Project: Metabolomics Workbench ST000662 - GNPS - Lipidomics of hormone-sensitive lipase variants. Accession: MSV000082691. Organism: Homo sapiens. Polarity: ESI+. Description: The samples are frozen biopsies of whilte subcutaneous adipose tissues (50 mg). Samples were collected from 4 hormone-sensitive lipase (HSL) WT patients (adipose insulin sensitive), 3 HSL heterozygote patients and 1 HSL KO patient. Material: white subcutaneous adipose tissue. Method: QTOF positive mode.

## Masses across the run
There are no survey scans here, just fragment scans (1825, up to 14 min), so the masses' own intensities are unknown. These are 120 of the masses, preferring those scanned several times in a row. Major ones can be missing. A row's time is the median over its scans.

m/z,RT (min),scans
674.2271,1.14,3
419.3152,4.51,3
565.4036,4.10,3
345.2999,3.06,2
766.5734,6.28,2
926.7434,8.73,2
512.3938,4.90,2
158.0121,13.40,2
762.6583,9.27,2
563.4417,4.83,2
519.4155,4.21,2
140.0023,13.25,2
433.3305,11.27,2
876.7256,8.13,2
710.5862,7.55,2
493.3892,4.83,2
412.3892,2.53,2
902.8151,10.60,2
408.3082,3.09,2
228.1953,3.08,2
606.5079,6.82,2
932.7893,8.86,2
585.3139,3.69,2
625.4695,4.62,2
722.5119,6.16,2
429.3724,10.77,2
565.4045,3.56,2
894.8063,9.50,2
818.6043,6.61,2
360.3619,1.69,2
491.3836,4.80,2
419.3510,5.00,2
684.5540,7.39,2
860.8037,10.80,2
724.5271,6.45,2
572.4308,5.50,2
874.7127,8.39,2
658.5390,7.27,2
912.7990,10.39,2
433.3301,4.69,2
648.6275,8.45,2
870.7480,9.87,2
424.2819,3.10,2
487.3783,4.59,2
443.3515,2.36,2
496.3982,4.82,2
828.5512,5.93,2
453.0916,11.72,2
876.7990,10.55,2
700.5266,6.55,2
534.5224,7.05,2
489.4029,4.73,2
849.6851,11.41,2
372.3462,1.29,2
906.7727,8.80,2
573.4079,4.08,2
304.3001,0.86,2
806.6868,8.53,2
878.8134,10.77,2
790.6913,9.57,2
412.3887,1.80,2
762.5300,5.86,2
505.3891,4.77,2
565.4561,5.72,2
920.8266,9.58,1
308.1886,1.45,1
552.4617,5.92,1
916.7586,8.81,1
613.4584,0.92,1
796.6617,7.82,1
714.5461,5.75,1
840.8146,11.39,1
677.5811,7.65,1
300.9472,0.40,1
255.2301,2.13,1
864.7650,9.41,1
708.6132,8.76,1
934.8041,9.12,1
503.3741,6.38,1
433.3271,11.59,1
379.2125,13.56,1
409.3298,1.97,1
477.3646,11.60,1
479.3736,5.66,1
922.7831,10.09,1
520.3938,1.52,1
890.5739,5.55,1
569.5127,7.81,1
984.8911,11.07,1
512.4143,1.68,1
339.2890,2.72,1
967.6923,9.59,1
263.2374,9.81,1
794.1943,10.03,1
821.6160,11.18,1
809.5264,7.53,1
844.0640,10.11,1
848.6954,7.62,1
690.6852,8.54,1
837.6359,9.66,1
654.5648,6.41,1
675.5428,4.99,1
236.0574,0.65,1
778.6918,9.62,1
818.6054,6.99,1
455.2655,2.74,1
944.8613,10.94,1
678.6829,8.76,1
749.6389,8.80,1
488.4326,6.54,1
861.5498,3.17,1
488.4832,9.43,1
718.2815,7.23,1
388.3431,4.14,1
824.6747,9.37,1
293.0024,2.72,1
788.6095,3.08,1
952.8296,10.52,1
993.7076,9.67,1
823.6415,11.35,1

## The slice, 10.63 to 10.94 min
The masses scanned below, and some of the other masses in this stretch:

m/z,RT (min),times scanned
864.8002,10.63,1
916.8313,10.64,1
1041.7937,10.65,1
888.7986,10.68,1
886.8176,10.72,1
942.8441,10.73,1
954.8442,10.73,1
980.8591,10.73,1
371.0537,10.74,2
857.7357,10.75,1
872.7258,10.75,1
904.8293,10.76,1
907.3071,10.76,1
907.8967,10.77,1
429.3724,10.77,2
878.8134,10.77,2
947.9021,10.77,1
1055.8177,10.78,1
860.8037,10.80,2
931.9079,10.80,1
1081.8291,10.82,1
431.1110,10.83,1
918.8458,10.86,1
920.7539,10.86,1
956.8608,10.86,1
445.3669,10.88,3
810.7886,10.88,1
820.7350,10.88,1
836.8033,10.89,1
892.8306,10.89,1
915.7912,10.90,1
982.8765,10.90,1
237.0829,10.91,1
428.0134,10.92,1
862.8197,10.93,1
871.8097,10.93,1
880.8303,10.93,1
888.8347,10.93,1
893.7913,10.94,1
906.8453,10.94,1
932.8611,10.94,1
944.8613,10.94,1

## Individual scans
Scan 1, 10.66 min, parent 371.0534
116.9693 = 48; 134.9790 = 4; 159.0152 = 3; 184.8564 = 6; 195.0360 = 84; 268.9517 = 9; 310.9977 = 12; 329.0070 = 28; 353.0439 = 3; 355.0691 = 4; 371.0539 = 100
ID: Likely metal adduct ion. (p = 0.78)

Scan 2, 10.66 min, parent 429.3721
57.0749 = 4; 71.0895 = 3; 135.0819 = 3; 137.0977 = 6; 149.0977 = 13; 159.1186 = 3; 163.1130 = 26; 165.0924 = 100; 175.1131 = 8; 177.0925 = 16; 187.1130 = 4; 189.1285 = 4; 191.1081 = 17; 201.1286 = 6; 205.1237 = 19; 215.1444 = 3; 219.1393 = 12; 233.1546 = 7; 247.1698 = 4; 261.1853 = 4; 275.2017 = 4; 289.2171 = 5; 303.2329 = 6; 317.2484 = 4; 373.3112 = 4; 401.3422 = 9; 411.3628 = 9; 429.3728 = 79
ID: Composition C29H49O2+; not identified further. (p = 0.99). Class: Prenol lipids.
Peak assignments: 163.1130 = C11H15O+; 165.0924 = C10H13O2+; 175.1131 = C12H15O+; 177.0925 = C11H13O2+; 187.1130 = C13H15O+; 191.1081 = C12H15O2+; 201.1286 = C14H17O+; 205.1237 = C13H17O2+; 219.1393 = C14H19O2+; 233.1546 = C15H21O2+ loss of C14H28; 275.2017 = C18H27O2+ loss of C11H22; 289.2171 = C19H29O2+ loss of C10H20; 303.2329 = C20H31O2+ loss of C9H18; 373.3112 = C25H41O2+ loss of C4H8; 401.3422 = C27H45O2+ loss of C2H4; 411.3628 = C29H47O+ loss of H2O; 429.3728 = C29H49O2+ (precursor)

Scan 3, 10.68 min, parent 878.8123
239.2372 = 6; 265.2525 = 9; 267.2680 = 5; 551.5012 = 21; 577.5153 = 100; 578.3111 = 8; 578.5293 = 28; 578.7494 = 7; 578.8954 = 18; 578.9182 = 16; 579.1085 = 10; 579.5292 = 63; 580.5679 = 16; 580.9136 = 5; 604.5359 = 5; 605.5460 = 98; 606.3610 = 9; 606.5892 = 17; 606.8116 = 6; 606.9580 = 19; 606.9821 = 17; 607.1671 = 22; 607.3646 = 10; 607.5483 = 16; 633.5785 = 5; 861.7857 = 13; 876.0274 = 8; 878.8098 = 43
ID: [M+NH4]+ of TG 52:1, C55H104O6 (rule-based lipid annotation).
Peak assignments: 239.2372 = C16H31O+; 265.2525 = C18H33O+; 267.2680 = C18H35O+; 551.5012 = C35H67O4+; 580.5679 = C37H74NO3+; 633.5785 = C41H77O4+; 878.8098 = C55H108NO6+ (precursor)

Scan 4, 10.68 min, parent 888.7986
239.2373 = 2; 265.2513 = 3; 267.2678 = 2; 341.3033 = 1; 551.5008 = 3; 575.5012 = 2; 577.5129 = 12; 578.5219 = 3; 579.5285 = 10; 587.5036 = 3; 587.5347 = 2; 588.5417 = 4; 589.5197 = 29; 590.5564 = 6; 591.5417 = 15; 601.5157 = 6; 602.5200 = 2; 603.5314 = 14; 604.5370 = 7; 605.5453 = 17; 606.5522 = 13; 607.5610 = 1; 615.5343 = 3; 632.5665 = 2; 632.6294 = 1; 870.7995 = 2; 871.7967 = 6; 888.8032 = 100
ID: [M+NH4]+ of TG 53:3, C56H102O6 (rule-based lipid annotation).
Peak assignments: 239.2373 = C16H31O+; 265.2513 = C18H33O+; 267.2678 = C18H35O+; 341.3033 = C21H41O3+; 551.5008 = C35H67O4+; 575.5012 = C37H67O4+; 587.5036 = C38H67O4+; 589.5197 = C38H69O4+; 615.5343 = C40H71O4+; 632.5665 = C40H74NO4+; 871.7967 = C56H105NO5+•; 888.8032 = C56H106NO6+ (precursor)

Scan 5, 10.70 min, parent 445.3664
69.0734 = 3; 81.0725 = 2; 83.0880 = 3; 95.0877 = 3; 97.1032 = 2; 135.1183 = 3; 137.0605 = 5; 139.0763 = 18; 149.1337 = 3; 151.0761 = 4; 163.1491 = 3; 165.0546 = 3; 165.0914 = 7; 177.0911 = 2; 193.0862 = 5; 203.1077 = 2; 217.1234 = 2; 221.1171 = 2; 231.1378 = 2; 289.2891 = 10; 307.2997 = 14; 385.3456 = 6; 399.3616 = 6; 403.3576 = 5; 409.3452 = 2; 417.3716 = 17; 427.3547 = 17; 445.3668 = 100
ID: Composition C29H49O3+; not identified further. (p = 0.98).
Peak assignments: 137.0605 = C8H9O2+; 139.0763 = C8H11O2+; 149.1337 = C11H17+; 151.0761 = C9H11O2+; 163.1491 = C12H19+; 165.0546 = C9H9O3+; 165.0914 = C10H13O2+; 177.0911 = C11H13O2+; 193.0862 = C11H13O3+; 203.1077 = C13H15O2+; 217.1234 = C14H17O2+; 221.1171 = C13H17O3+; 231.1378 = C15H19O2+; 289.2891 = C21H37+ loss of C8H12O3; 307.2997 = C21H39O+ loss of C8H10O2; 385.3456 = C27H45O+ loss of C2H4O2; 399.3616 = C28H47O+ loss of CH2O2; 403.3576 = C27H47O2+ loss of C2H2O; 409.3452 = C29H45O+ loss of 2 H2O; 417.3716 = C28H49O2+ loss of CO; 445.3668 = C29H49O3+ (precursor)

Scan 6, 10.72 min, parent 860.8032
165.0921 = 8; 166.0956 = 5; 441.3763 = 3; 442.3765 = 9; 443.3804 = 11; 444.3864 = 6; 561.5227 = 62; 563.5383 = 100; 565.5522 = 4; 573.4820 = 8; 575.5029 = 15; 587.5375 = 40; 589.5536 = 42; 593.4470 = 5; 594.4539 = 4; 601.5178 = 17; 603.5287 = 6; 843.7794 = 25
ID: Likely formula C55H102O5 ([M+NH4]+, ion C55H106NO5+). (p = 0.97). Class: Glycerolipids.
Peak assignments: 165.0921 = C10H13O2+; 444.3864 = C29H50NO2+; 561.5227 = C37H69O3+; 563.5383 = C37H71O3+; 575.5029 = C37H67O4+; 587.5375 = C39H71O3+; 589.5536 = C39H73O3+; 843.7794 = C55H103O5+ loss of NH3

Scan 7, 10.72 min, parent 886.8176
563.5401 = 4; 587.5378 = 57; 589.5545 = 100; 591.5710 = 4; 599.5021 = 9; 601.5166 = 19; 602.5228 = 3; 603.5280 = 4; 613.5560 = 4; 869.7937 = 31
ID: Likely formula C57H104O5 ([M+NH4]+, ion C57H108NO5+). (p = 0.92). Class: Glycerolipids.
Peak assignments: 563.5401 = C37H71O3+; 587.5378 = C39H71O3+; 589.5545 = C39H73O3+; 591.5710 = C39H75O3+; 601.5166 = C39H69O4+; 869.7937 = C57H105O5+ loss of NH3

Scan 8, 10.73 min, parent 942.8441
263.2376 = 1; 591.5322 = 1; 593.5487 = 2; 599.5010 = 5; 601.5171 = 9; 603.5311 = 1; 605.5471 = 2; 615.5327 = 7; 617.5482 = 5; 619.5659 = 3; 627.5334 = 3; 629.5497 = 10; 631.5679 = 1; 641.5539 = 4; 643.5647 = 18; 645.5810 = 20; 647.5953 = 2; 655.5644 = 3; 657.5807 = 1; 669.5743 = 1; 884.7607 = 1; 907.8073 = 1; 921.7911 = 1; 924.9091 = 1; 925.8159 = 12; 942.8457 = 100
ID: Composition C60H112NO6+; not identified further. (p = 0.99). Class: Glycerolipids.
Peak assignments: 591.5322 = C38H71O4+; 593.5487 = C38H73O4+; 599.5010 = C39H67O4+; 601.5171 = C39H69O4+; 615.5327 = C40H71O4+; 617.5482 = C40H73O4+; 619.5659 = C40H75O4+; 627.5334 = C41H71O4+; 629.5497 = C41H73O4+; 631.5679 = C41H75O4+; 641.5539 = C42H73O4+; 643.5647 = C42H75O4+; 645.5810 = C42H77O4+; 647.5953 = C42H79O4+; 655.5644 = C43H75O4+; 657.5807 = C43H77O4+; 907.8073 = C60H107O5+ loss of H2O + NH3; 942.8457 = C60H112NO6+ (precursor)

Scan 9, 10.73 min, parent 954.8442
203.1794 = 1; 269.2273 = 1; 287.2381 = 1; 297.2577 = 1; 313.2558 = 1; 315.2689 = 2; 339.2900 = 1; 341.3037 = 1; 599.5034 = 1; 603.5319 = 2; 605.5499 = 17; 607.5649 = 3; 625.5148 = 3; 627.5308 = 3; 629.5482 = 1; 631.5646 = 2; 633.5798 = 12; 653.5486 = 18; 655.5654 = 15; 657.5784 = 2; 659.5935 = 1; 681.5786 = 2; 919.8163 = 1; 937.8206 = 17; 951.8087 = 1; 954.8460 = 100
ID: triacylglycerol; TG 58:5; C61H108O6; [M+NH4]+. Sum composition; the individual chains are not resolved.
Peak assignments: 203.1794 = C15H23+; 287.2381 = C20H31O+; 315.2689 = C22H35O+; 339.2900 = C21H39O3+; 341.3037 = C21H41O3+; 599.5034 = C39H67O4+; 603.5319 = C39H71O4+; 605.5499 = C39H73O4+; 607.5649 = C39H75O4+; 631.5646 = C41H75O4+; 633.5798 = C41H77O4+; 653.5486 = C43H73O4+; 655.5654 = C43H75O4+; 657.5784 = C43H77O4+; 681.5786 = C45H77O4+; 919.8163 = C61H107O5+ loss of H2O + NH3; 937.8206 = C61H109O6+ loss of NH3; 954.8460 = C61H112NO6+ (precursor)

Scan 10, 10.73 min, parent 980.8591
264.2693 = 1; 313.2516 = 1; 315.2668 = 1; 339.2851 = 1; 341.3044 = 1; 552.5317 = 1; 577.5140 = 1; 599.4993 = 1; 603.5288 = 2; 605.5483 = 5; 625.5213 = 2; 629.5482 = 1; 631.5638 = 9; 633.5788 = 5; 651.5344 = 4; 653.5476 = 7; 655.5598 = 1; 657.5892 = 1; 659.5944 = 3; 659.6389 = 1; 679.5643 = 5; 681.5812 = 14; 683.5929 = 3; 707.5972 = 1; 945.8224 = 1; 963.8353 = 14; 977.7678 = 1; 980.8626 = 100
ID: triacylglycerol; TG 60:6; C63H110O6; [M+NH4]+.
Peak assignments: 264.2693 = C18H34N+; 313.2516 = C22H33O+; 315.2668 = C22H35O+; 341.3044 = C21H41O3+; 605.5483 = C39H73O4+; 625.5213 = C41H69O4+; 629.5482 = C41H73O4+; 631.5638 = C41H75O4+; 633.5788 = C41H77O4+; 651.5344 = C43H71O4+; 653.5476 = C43H73O4+; 659.5944 = C43H79O4+; 679.5643 = C45H75O4+; 681.5812 = C45H77O4+; 707.5972 = C47H79O4+; 945.8224 = C63H109O5+ loss of H2O + NH3; 963.8353 = C63H111O6+ loss of NH3; 980.8626 = C63H114NO6+ (precursor)

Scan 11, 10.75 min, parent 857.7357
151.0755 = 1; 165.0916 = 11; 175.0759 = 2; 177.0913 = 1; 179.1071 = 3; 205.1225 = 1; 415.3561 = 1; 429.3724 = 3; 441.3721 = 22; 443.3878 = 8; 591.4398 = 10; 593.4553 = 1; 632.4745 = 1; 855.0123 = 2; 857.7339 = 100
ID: Ion formula probably C58H97O4+. This scan alone may not settle the call. (p = 0.72).
Peak assignments: 165.0916 = C10H13O2+; 175.0759 = C11H11O2+; 177.0913 = C11H13O2+; 179.1071 = C11H15O2+; 415.3561 = C28H47O2+; 429.3724 = C29H49O2+; 441.3721 = C30H49O2+; 443.3878 = C30H51O2+; 591.4398 = C39H59O4+; 593.4553 = C39H61O4+; 857.7339 = C58H97O4+ (precursor)

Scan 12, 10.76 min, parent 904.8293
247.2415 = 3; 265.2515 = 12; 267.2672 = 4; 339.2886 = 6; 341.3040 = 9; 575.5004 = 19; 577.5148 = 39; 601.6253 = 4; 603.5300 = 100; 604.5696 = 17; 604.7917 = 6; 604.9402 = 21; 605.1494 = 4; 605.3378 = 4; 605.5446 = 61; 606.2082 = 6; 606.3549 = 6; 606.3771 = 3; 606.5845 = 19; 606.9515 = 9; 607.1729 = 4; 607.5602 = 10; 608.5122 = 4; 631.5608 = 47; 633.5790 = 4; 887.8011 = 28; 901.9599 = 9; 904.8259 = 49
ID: Ion formula probably C57H110NO6+. This ion alone may not settle the call.

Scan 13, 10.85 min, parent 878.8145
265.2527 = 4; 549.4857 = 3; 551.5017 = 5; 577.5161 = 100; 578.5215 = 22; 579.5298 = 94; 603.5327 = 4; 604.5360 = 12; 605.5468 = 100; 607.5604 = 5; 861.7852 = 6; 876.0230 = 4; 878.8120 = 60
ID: Lipid: TG 52:1 (C55H104O6, [M+NH4]+). Only the total of carbons and double bonds is known.
Peak assignments: 265.2527 = C18H33O+; 551.5017 = C35H67O4+; 577.5161 = C37H69O4+; 878.8120 = C55H108NO6+ (precursor)

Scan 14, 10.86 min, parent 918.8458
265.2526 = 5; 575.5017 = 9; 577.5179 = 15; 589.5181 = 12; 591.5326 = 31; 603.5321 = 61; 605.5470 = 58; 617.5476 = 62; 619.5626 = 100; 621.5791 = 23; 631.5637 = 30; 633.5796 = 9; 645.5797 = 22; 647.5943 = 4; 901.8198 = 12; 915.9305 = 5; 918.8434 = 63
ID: Lipid: TG 55:2 (C58H108O6, [M+NH4]+).
Peak assignments: 265.2526 = C18H33O+; 575.5017 = C37H67O4+; 577.5179 = C37H69O4+; 589.5181 = C38H69O4+; 591.5326 = C38H71O4+; 603.5321 = C39H71O4+; 617.5476 = C40H73O4+; 621.5791 = C40H77O4+; 631.5637 = C41H75O4+; 633.5796 = C41H77O4+; 645.5797 = C42H77O4+; 901.8198 = C58H109O6+ loss of NH3; 918.8434 = C58H112NO6+ (precursor)

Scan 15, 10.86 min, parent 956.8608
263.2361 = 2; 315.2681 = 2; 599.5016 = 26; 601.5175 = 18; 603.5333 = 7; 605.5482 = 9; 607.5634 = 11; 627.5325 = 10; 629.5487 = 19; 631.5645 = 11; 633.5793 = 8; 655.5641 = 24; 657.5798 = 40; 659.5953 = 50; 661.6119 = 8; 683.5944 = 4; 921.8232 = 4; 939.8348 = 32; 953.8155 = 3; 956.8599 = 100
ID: Lipid: TG 58:4 (C61H110O6, [M+NH4]+).
Peak assignments: 599.5016 = C39H67O4+; 601.5175 = C39H69O4+; 603.5333 = C39H71O4+; 605.5482 = C39H73O4+; 607.5634 = C39H75O4+; 627.5325 = C41H71O4+; 629.5487 = C41H73O4+; 631.5645 = C41H75O4+; 633.5793 = C41H77O4+; 655.5641 = C43H75O4+; 657.5798 = C43H77O4+; 659.5953 = C43H79O4+; 661.6119 = C43H81O4+; 683.5944 = C45H79O4+; 921.8232 = C61H109O5+ loss of H2O + NH3; 939.8348 = C61H111O6+ loss of NH3; 956.8599 = C61H114NO6+ (precursor)

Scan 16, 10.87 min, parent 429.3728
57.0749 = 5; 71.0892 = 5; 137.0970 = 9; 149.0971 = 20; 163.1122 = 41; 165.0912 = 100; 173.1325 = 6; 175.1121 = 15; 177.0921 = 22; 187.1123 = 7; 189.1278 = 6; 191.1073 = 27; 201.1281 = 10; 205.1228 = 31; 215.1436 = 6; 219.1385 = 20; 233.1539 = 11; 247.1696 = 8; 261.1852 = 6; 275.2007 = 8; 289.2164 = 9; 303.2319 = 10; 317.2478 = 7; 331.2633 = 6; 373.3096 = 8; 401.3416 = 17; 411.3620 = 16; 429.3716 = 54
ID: Composition C29H49O2+; not identified further. (p = 0.99). Class: Prenol lipids. Possibly formed in the source.
Peak assignments: 137.0970 = C9H13O+; 149.0971 = C10H13O+; 163.1122 = C11H15O+; 165.0912 = C10H13O2+; 173.1325 = C13H17+; 175.1121 = C12H15O+; 177.0921 = C11H13O2+; 187.1123 = C13H15O+; 189.1278 = C13H17O+; 191.1073 = C12H15O2+; 201.1281 = C14H17O+; 205.1228 = C13H17O2+; 215.1436 = C15H19O+; 219.1385 = C14H19O2+; 233.1539 = C15H21O2+ loss of C14H28; 247.1696 = C16H23O2+ loss of C13H26; 261.1852 = C17H25O2+ loss of C12H24; 275.2007 = C18H27O2+ loss of C11H22; 289.2164 = C19H29O2+ loss of C10H20; 303.2319 = C20H31O2+ loss of C9H18; 317.2478 = C21H33O2+ loss of C8H16; 331.2633 = C22H35O2+ loss of C7H14; 373.3096 = C25H41O2+ loss of C4H8; 401.3416 = C27H45O2+ loss of C2H4; 411.3620 = C29H47O+ loss of H2O; 429.3716 = C29H49O2+ (precursor)

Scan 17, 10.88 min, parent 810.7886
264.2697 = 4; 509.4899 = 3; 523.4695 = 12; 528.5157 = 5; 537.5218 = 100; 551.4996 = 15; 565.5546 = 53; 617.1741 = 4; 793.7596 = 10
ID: Ion formula probably C51H104NO5+.
Peak assignments: 537.5218 = C35H69O3+; 565.5546 = C37H73O3+

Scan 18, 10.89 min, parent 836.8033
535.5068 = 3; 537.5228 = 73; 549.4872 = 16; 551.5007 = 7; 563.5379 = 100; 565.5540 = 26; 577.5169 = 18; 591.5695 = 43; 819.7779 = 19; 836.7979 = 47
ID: Ion formula probably C53H106NO5+.
Peak assignments: 537.5228 = C35H69O3+; 551.5007 = C35H67O4+; 563.5379 = C37H71O3+; 565.5540 = C37H73O3+; 591.5695 = C39H75O3+; 819.7779 = C53H103O5+ loss of NH3; 836.7979 = C53H106NO5+ (precursor)

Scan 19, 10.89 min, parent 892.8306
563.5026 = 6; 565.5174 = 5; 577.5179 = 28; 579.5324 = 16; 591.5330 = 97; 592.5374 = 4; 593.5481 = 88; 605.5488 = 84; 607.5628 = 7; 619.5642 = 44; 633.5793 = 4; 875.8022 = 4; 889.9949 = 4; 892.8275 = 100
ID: [M+NH4]+ of TG 53:1, C56H106O6 (rule-based lipid annotation).
Peak assignments: 563.5026 = C36H67O4+; 565.5174 = C36H69O4+; 577.5179 = C37H69O4+; 579.5324 = C37H71O4+; 591.5330 = C38H71O4+; 593.5481 = C38H73O4+; 605.5488 = C39H73O4+; 607.5628 = C39H75O4+; 619.5642 = C40H75O4+; 633.5793 = C41H77O4+; 892.8275 = C56H110NO6+ (precursor)

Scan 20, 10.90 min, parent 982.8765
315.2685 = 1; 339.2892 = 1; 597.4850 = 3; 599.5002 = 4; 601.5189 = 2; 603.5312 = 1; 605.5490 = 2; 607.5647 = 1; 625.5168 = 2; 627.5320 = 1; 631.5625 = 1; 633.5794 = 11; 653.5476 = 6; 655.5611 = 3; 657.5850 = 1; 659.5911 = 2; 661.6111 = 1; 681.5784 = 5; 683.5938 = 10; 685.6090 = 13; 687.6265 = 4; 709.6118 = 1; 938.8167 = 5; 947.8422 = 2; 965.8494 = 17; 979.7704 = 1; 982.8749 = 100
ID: Composition C63H116NO6+; not identified further. (p = 0.99). Class: Glycerolipids.
Peak assignments: 315.2685 = C22H35O+; 597.4850 = C39H65O4+; 601.5189 = C39H69O4+; 605.5490 = C39H73O4+; 625.5168 = C41H69O4+; 627.5320 = C41H71O4+; 633.5794 = C41H77O4+; 653.5476 = C43H73O4+; 661.6111 = C43H81O4+; 681.5784 = C45H77O4+; 683.5938 = C45H79O4+; 687.6265 = C45H83O4+; 709.6118 = C47H81O4+; 938.8167 = C60H108NO6+ loss of C3H8; 947.8422 = C63H111O5+ loss of H2O + NH3; 965.8494 = C63H113O6+ loss of NH3; 982.8749 = C63H116NO6+ (precursor)

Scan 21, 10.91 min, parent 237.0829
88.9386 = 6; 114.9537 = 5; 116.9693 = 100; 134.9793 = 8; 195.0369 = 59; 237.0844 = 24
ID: Likely inorganic or metal-containing ion. (p = 0.93)

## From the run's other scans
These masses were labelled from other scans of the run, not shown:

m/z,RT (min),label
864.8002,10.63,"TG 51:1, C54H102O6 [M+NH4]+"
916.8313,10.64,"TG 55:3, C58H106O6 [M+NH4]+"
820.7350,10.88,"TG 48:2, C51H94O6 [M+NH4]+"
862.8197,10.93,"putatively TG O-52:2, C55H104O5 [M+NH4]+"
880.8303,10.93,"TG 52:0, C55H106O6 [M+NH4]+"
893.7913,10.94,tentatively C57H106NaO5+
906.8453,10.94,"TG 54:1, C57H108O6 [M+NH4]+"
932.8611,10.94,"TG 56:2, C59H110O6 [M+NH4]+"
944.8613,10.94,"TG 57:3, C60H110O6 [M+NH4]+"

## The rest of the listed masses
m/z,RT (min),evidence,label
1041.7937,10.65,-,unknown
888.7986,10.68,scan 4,"TG 53:3, C56H102O6 [M+NH4]+"
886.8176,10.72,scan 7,probably C57H104O5 [M+NH4]+
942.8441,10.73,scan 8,C60H112NO6+
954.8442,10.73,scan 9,"TG 58:5, C61H108O6 [M+NH4]+"
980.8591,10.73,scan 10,"TG 60:6, C63H110O6 [M+NH4]+"
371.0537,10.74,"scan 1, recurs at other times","probably a metal adduct ion (perhaps background, or a peak's tail)"
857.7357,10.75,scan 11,tentatively C58H97O4+
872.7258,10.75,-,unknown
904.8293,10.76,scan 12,tentatively C57H110NO6+
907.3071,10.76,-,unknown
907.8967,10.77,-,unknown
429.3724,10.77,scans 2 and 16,C29H49O2+
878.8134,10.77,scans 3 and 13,"TG 52:1, C55H104O6 [M+NH4]+"
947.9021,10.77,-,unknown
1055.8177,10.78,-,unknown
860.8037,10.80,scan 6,probably C55H102O5 [M+NH4]+
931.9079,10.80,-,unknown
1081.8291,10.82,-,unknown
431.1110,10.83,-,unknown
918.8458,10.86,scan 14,"TG 55:2, C58H108O6 [M+NH4]+"
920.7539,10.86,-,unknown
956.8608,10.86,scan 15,"TG 58:4, C61H110O6 [M+NH4]+"
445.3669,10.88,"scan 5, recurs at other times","C29H49O3+ (perhaps background, or a peak's tail)"
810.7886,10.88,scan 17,tentatively C51H104NO5+
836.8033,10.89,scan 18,tentatively C53H106NO5+
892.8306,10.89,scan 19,"TG 53:1, C56H106O6 [M+NH4]+"
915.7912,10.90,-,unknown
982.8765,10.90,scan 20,C63H116NO6+
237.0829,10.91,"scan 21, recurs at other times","probably an inorganic or metal-containing ion (perhaps background, or a peak's tail)"
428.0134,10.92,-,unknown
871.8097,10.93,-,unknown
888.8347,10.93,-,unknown